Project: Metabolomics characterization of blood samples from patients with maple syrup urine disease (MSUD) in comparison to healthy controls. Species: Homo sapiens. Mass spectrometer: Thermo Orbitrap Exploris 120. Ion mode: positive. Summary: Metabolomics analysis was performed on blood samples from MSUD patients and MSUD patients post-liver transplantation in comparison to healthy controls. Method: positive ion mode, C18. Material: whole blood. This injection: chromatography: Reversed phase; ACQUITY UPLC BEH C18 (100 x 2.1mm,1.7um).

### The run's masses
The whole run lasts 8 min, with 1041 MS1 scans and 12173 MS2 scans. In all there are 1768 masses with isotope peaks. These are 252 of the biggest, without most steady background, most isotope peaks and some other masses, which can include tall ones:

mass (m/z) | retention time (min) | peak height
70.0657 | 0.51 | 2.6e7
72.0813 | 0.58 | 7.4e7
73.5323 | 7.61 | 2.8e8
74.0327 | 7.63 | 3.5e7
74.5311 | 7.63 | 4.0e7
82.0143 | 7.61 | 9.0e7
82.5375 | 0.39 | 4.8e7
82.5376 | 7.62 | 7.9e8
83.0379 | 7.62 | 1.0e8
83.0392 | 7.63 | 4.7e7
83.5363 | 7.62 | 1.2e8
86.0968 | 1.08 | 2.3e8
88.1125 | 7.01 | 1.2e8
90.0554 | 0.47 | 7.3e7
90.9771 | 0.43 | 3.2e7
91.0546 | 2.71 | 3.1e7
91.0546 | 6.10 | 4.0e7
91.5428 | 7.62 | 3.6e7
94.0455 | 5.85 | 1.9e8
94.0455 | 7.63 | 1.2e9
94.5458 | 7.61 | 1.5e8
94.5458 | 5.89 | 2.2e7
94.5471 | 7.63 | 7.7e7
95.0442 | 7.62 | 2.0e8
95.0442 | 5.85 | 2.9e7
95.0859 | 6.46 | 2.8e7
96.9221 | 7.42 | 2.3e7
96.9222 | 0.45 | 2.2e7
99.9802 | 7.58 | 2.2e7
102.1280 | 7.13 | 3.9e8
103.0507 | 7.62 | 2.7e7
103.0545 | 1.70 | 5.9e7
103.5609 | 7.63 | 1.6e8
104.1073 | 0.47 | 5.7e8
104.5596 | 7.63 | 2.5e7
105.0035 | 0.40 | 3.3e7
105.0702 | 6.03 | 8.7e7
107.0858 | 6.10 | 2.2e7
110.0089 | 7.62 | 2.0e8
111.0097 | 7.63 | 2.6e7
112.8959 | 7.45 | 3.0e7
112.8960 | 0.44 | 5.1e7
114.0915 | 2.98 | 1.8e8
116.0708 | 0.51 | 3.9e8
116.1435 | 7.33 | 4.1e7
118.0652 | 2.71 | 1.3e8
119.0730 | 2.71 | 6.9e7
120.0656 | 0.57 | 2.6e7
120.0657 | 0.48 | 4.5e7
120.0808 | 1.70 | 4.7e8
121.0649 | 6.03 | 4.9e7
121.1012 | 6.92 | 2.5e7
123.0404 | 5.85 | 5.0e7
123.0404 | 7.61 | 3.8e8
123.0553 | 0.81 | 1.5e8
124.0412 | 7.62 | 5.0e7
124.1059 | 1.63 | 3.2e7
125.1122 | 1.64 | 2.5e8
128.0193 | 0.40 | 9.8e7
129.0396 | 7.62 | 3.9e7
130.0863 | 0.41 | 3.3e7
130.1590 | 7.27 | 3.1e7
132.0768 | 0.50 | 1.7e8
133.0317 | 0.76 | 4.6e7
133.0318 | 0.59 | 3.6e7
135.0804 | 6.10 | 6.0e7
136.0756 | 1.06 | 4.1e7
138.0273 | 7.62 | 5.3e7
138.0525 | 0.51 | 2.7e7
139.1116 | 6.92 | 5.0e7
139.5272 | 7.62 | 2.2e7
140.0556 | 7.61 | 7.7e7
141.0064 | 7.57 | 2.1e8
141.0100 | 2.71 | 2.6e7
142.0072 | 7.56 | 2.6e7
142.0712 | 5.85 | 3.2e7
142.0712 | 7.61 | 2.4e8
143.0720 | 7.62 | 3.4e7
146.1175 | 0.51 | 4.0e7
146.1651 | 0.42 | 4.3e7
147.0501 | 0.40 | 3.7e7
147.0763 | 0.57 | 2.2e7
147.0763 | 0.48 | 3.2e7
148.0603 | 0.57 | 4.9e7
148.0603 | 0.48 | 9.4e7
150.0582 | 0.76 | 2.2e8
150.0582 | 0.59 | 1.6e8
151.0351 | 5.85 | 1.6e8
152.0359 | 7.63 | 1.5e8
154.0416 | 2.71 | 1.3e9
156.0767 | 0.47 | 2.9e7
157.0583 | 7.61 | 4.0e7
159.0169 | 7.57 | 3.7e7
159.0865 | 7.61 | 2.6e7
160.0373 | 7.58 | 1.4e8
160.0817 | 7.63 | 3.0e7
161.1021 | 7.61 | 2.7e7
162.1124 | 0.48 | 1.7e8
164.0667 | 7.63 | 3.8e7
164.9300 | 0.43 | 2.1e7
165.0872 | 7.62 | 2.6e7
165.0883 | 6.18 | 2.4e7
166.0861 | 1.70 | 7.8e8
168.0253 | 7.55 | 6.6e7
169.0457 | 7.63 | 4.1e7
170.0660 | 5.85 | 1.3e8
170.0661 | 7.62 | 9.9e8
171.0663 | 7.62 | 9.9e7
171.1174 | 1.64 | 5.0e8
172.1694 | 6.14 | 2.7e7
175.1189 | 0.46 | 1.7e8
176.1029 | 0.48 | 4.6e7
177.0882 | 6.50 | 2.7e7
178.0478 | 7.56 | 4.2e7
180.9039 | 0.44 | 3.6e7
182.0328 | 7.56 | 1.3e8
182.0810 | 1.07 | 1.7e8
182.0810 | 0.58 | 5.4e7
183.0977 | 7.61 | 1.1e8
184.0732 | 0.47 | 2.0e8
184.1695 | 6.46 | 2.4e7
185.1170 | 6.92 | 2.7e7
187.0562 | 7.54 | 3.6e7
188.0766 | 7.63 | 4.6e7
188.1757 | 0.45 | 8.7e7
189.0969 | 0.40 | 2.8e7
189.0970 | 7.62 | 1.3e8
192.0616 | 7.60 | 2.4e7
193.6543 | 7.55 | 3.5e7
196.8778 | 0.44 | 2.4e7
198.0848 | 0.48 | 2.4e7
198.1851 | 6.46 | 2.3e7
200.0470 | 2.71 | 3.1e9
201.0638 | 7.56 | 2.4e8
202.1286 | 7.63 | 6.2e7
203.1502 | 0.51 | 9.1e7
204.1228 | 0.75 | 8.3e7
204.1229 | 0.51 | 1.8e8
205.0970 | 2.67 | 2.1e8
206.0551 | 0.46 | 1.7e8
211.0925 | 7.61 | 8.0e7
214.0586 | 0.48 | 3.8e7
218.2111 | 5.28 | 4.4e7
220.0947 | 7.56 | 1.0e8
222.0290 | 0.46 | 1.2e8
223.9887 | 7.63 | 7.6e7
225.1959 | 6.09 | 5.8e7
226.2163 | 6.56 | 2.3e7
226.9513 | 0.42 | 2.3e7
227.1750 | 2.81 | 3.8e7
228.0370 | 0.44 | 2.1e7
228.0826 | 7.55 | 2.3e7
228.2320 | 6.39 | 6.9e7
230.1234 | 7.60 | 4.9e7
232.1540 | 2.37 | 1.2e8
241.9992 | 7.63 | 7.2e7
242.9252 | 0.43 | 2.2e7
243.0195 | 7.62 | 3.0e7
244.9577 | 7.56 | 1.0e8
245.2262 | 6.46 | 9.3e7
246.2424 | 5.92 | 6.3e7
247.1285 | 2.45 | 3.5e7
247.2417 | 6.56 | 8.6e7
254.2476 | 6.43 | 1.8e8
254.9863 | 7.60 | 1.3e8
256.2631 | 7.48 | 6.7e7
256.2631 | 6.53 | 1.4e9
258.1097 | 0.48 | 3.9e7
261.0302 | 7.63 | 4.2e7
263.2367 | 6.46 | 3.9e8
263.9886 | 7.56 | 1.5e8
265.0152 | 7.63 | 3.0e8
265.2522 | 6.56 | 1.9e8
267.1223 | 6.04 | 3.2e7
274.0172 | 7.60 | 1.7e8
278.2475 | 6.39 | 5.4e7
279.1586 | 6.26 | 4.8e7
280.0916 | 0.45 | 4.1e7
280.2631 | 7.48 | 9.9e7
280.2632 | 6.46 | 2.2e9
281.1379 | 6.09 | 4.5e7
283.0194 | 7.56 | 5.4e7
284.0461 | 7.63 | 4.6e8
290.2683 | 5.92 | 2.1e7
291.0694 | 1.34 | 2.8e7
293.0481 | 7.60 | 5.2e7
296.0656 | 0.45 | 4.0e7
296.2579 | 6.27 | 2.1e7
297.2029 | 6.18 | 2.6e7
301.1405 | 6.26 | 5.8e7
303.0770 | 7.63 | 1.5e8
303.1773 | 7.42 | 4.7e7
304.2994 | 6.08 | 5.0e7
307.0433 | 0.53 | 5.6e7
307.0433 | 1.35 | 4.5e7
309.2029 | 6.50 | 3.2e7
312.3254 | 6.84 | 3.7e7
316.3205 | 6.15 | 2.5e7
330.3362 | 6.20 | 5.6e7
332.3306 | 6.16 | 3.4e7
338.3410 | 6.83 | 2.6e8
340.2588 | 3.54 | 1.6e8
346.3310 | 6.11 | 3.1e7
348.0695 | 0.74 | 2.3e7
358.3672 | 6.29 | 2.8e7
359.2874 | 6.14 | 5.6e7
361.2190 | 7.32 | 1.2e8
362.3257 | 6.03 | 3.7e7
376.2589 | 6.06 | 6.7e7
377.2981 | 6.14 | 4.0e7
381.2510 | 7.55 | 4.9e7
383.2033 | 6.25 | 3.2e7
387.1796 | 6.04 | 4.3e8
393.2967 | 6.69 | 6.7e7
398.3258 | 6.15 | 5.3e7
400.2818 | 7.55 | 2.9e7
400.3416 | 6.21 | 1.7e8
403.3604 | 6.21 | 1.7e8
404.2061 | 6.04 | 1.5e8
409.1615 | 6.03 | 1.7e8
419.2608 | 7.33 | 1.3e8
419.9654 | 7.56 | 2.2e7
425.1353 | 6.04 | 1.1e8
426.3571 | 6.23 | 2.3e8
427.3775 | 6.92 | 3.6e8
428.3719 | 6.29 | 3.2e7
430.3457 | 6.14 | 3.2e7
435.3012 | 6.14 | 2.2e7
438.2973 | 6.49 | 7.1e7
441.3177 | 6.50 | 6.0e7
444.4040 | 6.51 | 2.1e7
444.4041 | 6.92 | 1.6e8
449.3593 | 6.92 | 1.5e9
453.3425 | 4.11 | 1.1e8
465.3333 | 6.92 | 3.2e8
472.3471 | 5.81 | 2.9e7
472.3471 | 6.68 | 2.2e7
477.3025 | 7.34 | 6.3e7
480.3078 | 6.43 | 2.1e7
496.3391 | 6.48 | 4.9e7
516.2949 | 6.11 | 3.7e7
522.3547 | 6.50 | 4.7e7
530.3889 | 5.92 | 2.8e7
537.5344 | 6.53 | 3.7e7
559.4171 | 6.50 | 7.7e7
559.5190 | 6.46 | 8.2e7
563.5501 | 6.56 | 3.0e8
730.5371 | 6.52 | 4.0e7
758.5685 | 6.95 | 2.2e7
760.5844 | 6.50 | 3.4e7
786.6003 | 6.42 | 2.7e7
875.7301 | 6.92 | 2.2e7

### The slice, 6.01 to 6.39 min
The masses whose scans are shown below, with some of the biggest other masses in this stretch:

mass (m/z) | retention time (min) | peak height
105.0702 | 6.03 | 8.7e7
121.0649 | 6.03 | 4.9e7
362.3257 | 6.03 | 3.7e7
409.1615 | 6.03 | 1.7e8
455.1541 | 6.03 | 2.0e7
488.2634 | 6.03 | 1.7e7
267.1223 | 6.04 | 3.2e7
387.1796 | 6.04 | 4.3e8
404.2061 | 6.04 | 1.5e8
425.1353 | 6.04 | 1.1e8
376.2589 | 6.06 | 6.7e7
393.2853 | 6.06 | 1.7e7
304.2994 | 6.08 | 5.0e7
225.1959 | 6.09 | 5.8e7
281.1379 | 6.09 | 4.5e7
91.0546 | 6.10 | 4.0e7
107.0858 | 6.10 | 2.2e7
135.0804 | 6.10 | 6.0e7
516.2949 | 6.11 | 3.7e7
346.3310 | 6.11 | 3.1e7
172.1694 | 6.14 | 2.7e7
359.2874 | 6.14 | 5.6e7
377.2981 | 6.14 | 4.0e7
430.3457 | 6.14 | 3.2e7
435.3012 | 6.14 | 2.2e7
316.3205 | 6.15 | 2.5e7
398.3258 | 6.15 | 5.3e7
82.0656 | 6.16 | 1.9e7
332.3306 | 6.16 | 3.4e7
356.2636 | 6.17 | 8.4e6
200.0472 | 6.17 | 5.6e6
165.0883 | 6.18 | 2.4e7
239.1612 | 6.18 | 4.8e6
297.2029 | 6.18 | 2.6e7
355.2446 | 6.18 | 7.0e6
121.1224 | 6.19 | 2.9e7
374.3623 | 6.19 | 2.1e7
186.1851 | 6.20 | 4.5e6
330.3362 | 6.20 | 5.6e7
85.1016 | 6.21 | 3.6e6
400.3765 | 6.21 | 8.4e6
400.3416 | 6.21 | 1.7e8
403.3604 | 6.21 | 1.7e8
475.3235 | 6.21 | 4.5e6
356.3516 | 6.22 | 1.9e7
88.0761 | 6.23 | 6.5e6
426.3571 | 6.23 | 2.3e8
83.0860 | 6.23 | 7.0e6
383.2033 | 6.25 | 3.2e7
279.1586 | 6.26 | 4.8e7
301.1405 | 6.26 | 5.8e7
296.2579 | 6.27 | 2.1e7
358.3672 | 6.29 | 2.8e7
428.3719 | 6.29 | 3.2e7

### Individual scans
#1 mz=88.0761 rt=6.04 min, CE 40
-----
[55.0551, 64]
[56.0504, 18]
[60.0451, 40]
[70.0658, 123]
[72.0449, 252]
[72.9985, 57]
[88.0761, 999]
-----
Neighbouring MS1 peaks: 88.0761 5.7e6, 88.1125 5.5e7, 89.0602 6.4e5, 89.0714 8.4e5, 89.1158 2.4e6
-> Likely formula C4H9NO ([M+H]+, ion C4H10NO+). Confidence 0.73. The spectrum may be mixed.
Fragment ions: 88.0761 = C4H10NO+ precursor; 72.0449 = C3H6NO+ loss of CH4; 70.0658 = C4H8N+ loss of H2O; 60.0451 = C2H6NO+ loss of C2H4; 56.0504 = C3H6N+ loss of CH4O
Ranked candidates for C4H9NO [M+H]+: Dimethylacetamide, CC(=O)N(C)C (0.34); Butyramide, CCCC(N)=O (0.14); Isobutyramide, CC(C)C(N)=O (0.11); 3-aminobut-3-en-1-ol, C=C(N)CCO (0.04); 3-iminobutan-1-ol, CC(=N)CCO (0.04); not listed (0.33)

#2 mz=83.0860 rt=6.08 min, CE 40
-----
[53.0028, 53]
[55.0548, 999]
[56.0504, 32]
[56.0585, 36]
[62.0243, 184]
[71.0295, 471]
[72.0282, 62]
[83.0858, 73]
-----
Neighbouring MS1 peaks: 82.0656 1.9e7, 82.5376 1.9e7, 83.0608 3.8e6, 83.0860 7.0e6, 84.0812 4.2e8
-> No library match. Formula: undetermined. Mass differences fit C2H4 to 55.0548. Fragments with one fitting formula: 55.0548 C4H7+. The spectrum may be mixed.

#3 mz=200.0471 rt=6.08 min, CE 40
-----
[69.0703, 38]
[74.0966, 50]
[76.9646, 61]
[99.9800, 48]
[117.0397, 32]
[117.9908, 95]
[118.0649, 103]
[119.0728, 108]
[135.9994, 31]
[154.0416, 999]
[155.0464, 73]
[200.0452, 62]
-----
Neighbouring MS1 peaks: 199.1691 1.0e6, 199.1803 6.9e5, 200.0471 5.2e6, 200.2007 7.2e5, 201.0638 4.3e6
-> [M+H]+ of C9H10ClNO2; best candidate, uncertain: Fenclonine, NC(Cc1ccc(Cl)cc1)C(=O)O. Confidence 0.54.
Fragment ions: 200.0452 = C9H11ClNO2+ precursor; 154.0416 = C8H9ClN+ loss of CH2O2; 119.0728 = C8H9N+•; 118.0649 = C8H8N+ loss of CH3ClO2
Ranked candidates for C9H10ClNO2 [M+H]+: Fenclonine, NC(Cc1ccc(Cl)cc1)C(=O)O (0.54); 2-Chloro-phenylalanine, NC(Cc1ccccc1Cl)C(=O)O (0.07); 3-chloro-phenylalanine, NC(Cc1cccc(Cl)c1)C(=O)O (0.05); not listed (0.34)

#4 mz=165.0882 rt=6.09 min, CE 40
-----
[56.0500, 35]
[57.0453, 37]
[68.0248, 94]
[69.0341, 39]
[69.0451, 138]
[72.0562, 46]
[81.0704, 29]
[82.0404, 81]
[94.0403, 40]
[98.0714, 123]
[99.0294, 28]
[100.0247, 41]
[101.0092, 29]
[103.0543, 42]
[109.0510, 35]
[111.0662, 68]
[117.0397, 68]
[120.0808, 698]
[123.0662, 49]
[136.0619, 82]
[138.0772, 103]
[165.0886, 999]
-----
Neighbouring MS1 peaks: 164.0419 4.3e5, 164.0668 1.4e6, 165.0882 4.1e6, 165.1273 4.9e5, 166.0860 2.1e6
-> Best ion formula, uncertain: C6H9N6+. The call may need more than this one scan.

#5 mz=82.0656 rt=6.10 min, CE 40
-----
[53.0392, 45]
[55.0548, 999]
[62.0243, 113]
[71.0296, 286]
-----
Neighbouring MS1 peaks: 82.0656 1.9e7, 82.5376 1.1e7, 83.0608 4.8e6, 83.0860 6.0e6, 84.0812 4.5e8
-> Best ion formula, uncertain: C5H8N+. Confidence 0.64.
Fragment ions: 55.0548 = C4H7+ loss of HCN; 53.0392 = C4H5+ loss of CH3N

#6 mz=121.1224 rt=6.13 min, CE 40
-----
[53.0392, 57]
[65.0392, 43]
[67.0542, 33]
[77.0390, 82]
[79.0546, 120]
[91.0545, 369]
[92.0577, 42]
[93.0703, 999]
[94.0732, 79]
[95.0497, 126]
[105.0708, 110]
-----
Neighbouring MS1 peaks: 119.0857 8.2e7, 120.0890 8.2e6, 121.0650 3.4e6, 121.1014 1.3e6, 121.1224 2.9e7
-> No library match. Formula: undetermined.

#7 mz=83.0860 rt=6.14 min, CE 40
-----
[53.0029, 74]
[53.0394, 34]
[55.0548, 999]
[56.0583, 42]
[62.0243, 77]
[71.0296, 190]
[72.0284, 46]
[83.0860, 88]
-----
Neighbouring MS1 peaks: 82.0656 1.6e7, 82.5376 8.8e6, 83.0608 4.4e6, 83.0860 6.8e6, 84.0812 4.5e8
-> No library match. Formula: undetermined. Mass differences fit C2H4 to 55.0548. Fragments with one fitting formula: 55.0548 C4H7+. The spectrum may be mixed.

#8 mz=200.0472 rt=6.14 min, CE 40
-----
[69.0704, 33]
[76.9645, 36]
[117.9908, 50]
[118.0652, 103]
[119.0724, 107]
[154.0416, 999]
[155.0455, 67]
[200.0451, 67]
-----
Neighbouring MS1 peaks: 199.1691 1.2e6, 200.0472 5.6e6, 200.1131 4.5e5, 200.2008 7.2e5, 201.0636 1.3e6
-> [M+H]+ of C9H10ClNO2; best candidate, uncertain: Fenclonine, NC(Cc1ccc(Cl)cc1)C(=O)O. Confidence 0.54.
Fragment ions: 154.0416 = C8H9ClN+ loss of CH2O2; 119.0724 = C8H9N+•; 118.0652 = C8H8N+ loss of CH3ClO2
Ranked candidates for C9H10ClNO2 [M+H]+: Fenclonine, NC(Cc1ccc(Cl)cc1)C(=O)O (0.54); 2-Chloro-phenylalanine, NC(Cc1ccccc1Cl)C(=O)O (0.07); 3-chloro-phenylalanine, NC(Cc1cccc(Cl)c1)C(=O)O (0.05); not listed (0.34)

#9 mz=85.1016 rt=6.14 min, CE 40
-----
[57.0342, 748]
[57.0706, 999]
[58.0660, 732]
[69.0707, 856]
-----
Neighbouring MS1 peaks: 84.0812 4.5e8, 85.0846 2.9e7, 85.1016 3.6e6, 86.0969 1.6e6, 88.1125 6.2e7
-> Best ion formula, uncertain: C6H13+. Confidence 0.72. The spectrum may be mixed.
Fragment ions: 69.0707 = C5H9+ loss of CH4; 57.0706 = C4H9+ loss of C2H4

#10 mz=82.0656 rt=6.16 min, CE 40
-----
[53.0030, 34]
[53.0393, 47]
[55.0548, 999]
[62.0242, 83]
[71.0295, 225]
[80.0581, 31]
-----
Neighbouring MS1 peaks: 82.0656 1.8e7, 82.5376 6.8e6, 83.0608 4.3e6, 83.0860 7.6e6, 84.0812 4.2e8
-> Best ion formula, uncertain: C5H8N+. Confidence 0.64.
Fragment ions: 55.0548 = C4H7+ loss of HCN; 53.0393 = C4H5+ loss of CH3N

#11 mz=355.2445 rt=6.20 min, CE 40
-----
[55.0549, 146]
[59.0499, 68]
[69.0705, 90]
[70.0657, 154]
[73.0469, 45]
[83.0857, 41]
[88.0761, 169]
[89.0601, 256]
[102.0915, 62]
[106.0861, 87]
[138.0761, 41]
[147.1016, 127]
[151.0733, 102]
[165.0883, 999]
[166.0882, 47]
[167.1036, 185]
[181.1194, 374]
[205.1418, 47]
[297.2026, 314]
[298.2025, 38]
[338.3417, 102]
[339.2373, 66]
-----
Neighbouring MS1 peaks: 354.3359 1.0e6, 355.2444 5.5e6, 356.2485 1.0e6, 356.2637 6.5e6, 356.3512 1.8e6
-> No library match. Formula: undetermined. Fragments with one fitting formula: 147.1016 C7H15O3+, 106.0861 C4H12NO2+, 102.0915 C5H12NO+, 89.0601 C4H9O2+, 88.0761 C4H10NO+, 70.0657 C4H8N+, 69.0705 C5H9+, 55.0549 C4H7+.

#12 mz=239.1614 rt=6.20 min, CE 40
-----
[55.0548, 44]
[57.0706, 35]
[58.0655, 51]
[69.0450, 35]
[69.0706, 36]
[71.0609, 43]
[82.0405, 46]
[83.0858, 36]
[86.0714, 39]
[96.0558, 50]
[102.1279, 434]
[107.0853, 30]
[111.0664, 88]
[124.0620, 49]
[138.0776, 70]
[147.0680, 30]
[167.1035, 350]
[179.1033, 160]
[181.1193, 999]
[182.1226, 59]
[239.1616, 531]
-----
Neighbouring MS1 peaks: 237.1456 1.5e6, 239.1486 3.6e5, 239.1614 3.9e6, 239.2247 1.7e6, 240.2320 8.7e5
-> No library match. Formula: undetermined. Fragments with one fitting formula: 138.0776 C5H8N5+, 111.0664 C4H7N4+, 102.1279 C6H16N+, 96.0558 C4H6N3+, 58.0655 C3H8N+.

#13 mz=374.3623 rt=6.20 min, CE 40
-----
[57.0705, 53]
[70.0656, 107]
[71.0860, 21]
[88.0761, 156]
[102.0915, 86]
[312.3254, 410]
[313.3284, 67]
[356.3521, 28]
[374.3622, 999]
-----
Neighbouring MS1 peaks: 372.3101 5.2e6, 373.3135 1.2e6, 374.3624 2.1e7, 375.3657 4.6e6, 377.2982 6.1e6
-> Tentatively 2-[hexadecyl-[2-(2-hydroxyethoxy)ethyl]amino]ethanol, CCCCCCCCCCCCCCCCN(CCO)CCOCCO or a related isomer (C22H47NO3, [M+H]+). Confidence 0.62.
Fragment ions: 374.3622 = C22H48NO3+ precursor; 356.3521 = C22H46NO2+ loss of H2O; 312.3254 = C20H42NO+ loss of C2H6O2; 102.0915 = C5H12NO+; 88.0761 = C4H10NO+; 71.0860 = C5H11+; 70.0656 = C4H8N+; 57.0705 = C4H9+

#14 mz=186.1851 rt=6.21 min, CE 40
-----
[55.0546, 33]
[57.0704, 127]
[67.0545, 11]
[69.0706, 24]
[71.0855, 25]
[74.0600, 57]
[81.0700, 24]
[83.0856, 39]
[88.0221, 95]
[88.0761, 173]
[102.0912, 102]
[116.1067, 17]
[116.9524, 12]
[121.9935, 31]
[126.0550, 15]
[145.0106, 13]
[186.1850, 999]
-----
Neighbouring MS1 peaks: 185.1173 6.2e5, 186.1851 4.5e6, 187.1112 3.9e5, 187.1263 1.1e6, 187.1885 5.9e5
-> Tentatively undecanamide, CCCCCCCCCCC(N)=O or a related isomer (C11H23NO, [M+H]+). Confidence 0.69. Class: Fatty Acyls.
Fragment ions: 186.1850 = C11H24NO+ precursor; 116.1067 = C6H14NO+ loss of C5H10; 102.0912 = C5H12NO+ loss of C6H12; 88.0761 = C4H10NO+ loss of C7H14; 83.0856 = C6H11+; 81.0700 = C6H9+; 74.0600 = C3H8NO+; 71.0855 = C5H11+; 69.0706 = C5H9+; 67.0545 = C5H7+; 57.0704 = C4H9+; 55.0546 = C4H7+

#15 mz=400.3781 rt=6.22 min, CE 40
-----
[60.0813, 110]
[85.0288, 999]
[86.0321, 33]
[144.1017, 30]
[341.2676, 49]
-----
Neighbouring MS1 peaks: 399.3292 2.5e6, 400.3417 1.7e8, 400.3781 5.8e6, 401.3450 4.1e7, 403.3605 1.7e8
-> Best ion formula, uncertain: C24H50NO3+. Confidence 0.67. The spectrum may be mixed.
Fragment ions: 85.0288 = C4H5O2+; 60.0813 = C3H10N+
Ranked candidates for C24H49NO3 [M+H]+: CCCCCCCCCCCCCCCCCOC(CC(=O)[O-])C[N+](C)(C)C (in silico) (0.17); not listed (0.83)

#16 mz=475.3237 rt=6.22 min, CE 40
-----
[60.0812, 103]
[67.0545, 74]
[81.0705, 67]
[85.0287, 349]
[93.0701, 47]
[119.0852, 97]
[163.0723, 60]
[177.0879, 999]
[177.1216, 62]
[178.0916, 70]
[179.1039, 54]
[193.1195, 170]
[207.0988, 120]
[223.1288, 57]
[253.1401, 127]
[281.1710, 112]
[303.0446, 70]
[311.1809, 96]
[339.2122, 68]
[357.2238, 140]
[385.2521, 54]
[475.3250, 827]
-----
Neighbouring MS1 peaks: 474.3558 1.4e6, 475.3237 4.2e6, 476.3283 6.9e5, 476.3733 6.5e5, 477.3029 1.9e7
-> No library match. Formula: undetermined. Fragments with one fitting formula: 119.0852 C9H11+, 85.0287 C4H5O2+, 81.0705 C6H9+, 67.0545 C5H7+, 60.0812 C3H10N+.

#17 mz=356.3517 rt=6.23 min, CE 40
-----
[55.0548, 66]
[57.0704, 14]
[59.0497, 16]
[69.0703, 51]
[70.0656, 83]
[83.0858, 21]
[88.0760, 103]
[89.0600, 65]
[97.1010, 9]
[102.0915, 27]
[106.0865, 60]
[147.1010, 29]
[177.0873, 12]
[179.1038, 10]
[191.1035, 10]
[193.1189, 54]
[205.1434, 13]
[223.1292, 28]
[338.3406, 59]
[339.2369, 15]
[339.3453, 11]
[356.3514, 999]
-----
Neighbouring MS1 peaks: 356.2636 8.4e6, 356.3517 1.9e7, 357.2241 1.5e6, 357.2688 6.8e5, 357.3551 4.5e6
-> Tentatively n-oleyldiethanolamine, CCCCCCCCC=CCCCCCCCCN(CCO)CCO or a related isomer (C22H45NO2, [M+H]+). Confidence 0.68.
Fragment ions: 356.3514 = C22H46NO2+ precursor; 106.0865 = C4H12NO2+; 102.0915 = C5H12NO+; 97.1010 = C7H13+; 88.0760 = C4H10NO+; 83.0858 = C6H11+; 70.0656 = C4H8N+; 69.0703 = C5H9+; 59.0497 = C3H7O+; 57.0704 = C4H9+; 55.0548 = C4H7+

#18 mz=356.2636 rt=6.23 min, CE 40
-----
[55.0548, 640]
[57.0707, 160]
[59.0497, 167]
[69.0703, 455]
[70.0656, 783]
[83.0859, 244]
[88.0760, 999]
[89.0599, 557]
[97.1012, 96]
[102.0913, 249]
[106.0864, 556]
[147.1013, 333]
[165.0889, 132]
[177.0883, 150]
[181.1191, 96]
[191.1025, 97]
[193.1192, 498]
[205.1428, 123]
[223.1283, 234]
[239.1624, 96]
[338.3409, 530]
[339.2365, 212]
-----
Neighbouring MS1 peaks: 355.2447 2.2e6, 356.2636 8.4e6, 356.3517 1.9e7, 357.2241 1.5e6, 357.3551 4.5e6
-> Best ion formula, uncertain: C16H38NO7+. Confidence 0.53. The spectrum may be mixed.
Fragment ions: 147.1013 = C7H15O3+; 97.1012 = C7H13+; 89.0599 = C4H9O2+; 83.0859 = C6H11+; 69.0703 = C5H9+; 59.0497 = C3H7O+; 57.0707 = C4H9+; 55.0548 = C4H7+

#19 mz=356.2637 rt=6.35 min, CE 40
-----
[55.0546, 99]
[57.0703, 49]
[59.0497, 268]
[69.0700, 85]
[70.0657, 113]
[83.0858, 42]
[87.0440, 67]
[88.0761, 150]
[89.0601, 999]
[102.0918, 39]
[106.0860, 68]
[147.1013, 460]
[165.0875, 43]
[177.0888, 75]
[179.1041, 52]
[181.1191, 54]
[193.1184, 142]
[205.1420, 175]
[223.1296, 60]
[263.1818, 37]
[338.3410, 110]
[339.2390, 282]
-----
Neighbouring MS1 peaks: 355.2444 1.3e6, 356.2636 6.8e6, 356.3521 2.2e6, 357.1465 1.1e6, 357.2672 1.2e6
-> Likely formula C16H34O7 ([M+NH4]+, ion C16H38NO7+). Confidence 0.87. Class: Organooxygen compounds.
Fragment ions: 339.2390 = C16H35O7+ loss of NH3; 147.1013 = C7H15O3+; 89.0601 = C4H9O2+; 87.0440 = C4H7O2+; 83.0858 = C6H11+; 69.0700 = C5H9+; 59.0497 = C3H7O+; 57.0703 = C4H9+; 55.0546 = C4H7+

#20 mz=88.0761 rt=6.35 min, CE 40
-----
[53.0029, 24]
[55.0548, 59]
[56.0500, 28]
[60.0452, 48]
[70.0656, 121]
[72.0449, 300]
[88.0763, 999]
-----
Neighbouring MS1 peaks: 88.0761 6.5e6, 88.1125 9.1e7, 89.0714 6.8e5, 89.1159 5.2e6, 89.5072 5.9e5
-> Likely formula C4H9NO ([M+H]+, ion C4H10NO+). Confidence 0.74. The spectrum may be mixed.
Fragment ions: 88.0763 = C4H10NO+ precursor; 72.0449 = C3H6NO+ loss of CH4; 70.0656 = C4H8N+ loss of H2O; 60.0452 = C2H6NO+ loss of C2H4; 56.0500 = C3H6N+ loss of CH4O
Ranked candidates for C4H9NO [M+H]+: Dimethylacetamide, CC(=O)N(C)C (0.34); Butyramide, CCCC(N)=O (0.14); Isobutyramide, CC(C)C(N)=O (0.11); 3-aminobut-3-en-1-ol, C=C(N)CCO (0.04); 3-iminobutan-1-ol, CC(=N)CCO (0.04); not listed (0.33)

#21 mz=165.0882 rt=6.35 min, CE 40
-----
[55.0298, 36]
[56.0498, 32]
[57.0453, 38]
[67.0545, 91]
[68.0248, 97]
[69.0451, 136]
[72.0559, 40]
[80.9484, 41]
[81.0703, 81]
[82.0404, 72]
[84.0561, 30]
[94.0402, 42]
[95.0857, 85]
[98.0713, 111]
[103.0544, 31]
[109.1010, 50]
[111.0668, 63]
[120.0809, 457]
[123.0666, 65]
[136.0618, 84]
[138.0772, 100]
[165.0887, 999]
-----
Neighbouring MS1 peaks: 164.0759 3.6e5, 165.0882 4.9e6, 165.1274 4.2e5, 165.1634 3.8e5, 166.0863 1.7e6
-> Best ion formula, uncertain: C6H9N6+. The call may need more than this one scan. Confidence 0.83.
Fragment ions: 165.0887 = C6H9N6+ precursor; 138.0772 = C5H8N5+ loss of HCN; 136.0618 = C5H6N5+ loss of CH3N; 123.0666 = C5H7N4+ loss of CH2N2; 111.0668 = C4H7N4+ loss of C2H2N2; 98.0713 = C4H8N3+ loss of C2HN3; 94.0402 = C4H4N3+ loss of C2H5N3; 84.0561 = C3H6N3+ loss of C3H3N3; 82.0404 = C3H4N3+ loss of C3H5N3; 69.0451 = C3H5N2+ loss of C3H4N4; 57.0453 = C2H5N2+; 56.0498 = C3H6N+; 55.0298 = C2H3N2+

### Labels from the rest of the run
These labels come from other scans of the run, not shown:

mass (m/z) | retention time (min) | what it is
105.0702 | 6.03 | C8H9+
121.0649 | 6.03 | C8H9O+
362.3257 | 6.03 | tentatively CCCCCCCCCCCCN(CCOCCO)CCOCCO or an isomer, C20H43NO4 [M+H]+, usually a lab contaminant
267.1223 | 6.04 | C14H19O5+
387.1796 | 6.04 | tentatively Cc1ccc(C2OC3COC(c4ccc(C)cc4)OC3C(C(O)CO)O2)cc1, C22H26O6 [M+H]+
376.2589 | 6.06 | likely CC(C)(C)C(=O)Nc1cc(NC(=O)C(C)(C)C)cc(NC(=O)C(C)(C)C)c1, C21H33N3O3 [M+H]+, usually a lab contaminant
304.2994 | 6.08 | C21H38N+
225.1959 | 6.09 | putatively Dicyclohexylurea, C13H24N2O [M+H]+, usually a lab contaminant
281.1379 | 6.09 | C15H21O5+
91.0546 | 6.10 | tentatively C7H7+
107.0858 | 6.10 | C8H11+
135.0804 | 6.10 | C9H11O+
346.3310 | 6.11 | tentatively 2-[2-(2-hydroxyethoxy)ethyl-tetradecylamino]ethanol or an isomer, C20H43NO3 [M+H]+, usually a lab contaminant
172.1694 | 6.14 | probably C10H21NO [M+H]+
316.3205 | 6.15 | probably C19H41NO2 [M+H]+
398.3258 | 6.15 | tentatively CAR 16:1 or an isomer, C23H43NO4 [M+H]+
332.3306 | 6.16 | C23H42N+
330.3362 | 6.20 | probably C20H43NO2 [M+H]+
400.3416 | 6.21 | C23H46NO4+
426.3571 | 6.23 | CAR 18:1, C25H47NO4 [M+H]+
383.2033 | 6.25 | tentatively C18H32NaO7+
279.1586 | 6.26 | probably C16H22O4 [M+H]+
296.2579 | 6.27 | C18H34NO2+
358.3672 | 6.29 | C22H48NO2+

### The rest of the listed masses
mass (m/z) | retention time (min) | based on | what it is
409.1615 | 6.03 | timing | probably [M+Na]+ of the molecule that gives 387.1796 (C22H26O6)
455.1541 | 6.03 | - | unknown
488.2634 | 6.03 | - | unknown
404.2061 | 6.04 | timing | probably [M+NH4]+ of the molecule that gives 387.1796 (C22H26O6)
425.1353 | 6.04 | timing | probably [M+K]+ of the molecule that gives 387.1796 (C22H26O6)
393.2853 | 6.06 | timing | probably [M+NH4]+ of the molecule that gives 376.2589 (C21H33N3O3), usually a lab contaminant
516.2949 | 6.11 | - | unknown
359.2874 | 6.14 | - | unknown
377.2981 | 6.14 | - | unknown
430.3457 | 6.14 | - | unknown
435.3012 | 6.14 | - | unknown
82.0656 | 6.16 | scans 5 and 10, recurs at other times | tentatively C5H8N+ (perhaps background, or a peak's tail)
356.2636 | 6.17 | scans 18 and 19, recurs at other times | probably C16H34O7 [M+NH4]+ (perhaps background, or a peak's tail)
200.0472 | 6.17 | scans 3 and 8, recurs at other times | tentatively Fenclonine, C9H10ClNO2 [M+H]+, often an added standard (perhaps background, or a peak's tail)
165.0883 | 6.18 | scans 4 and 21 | tentatively C6H9N6+
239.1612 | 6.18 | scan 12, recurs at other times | unknown (perhaps background, or a peak's tail)
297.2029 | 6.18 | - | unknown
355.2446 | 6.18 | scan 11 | unknown
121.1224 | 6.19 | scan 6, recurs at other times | unknown (perhaps background, or a peak's tail)
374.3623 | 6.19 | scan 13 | tentatively 2-[hexadecyl-[2-(2-hydroxyethoxy)ethyl]amino]ethanol or an isomer, C22H47NO3 [M+H]+, usually a lab contaminant
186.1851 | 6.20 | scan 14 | tentatively undecanamide or an isomer, C11H23NO [M+H]+
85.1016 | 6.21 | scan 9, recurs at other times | tentatively C6H13+ (the spectrum may be mixed) (perhaps background, or a peak's tail)
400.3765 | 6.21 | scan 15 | tentatively C24H50NO3+ (the spectrum may be mixed)
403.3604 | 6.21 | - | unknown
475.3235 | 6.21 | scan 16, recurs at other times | unknown (perhaps background, or a peak's tail)
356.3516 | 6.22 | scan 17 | tentatively n-oleyldiethanolamine or an isomer, C22H45NO2 [M+H]+, usually a lab contaminant
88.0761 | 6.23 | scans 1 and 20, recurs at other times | probably C4H9NO [M+H]+ (the spectrum may be mixed) (perhaps background, or a peak's tail)
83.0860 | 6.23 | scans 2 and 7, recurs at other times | unknown (perhaps background, or a peak's tail)
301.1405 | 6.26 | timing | probably [M+Na]+ of the molecule that gives 279.1586 (C16H22O4)
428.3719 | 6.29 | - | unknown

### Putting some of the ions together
- At 6.04 min, 4 masses probably come from one molecule, tentatively Cc1ccc(C2OC3COC(c4ccc(C)cc4)OC3C(C(O)CO)O2)cc1 (C22H26O6): 387.1796 [M+H]+, 409.1615 [M+Na]+, 404.2061 [M+NH4]+ and 425.1353 [M+K]+.
- At 6.06 min, 2 masses probably come from one molecule, likely CC(C)(C)C(=O)Nc1cc(NC(=O)C(C)(C)C)cc(NC(=O)C(C)(C)C)c1 (C21H33N3O3), usually a lab contaminant: 376.2589 [M+H]+ and 393.2853 [M+NH4]+.
- At 6.26 min, 2 masses probably come from one molecule, C16H22O4: 279.1586 [M+H]+ and 301.1405 [M+Na]+.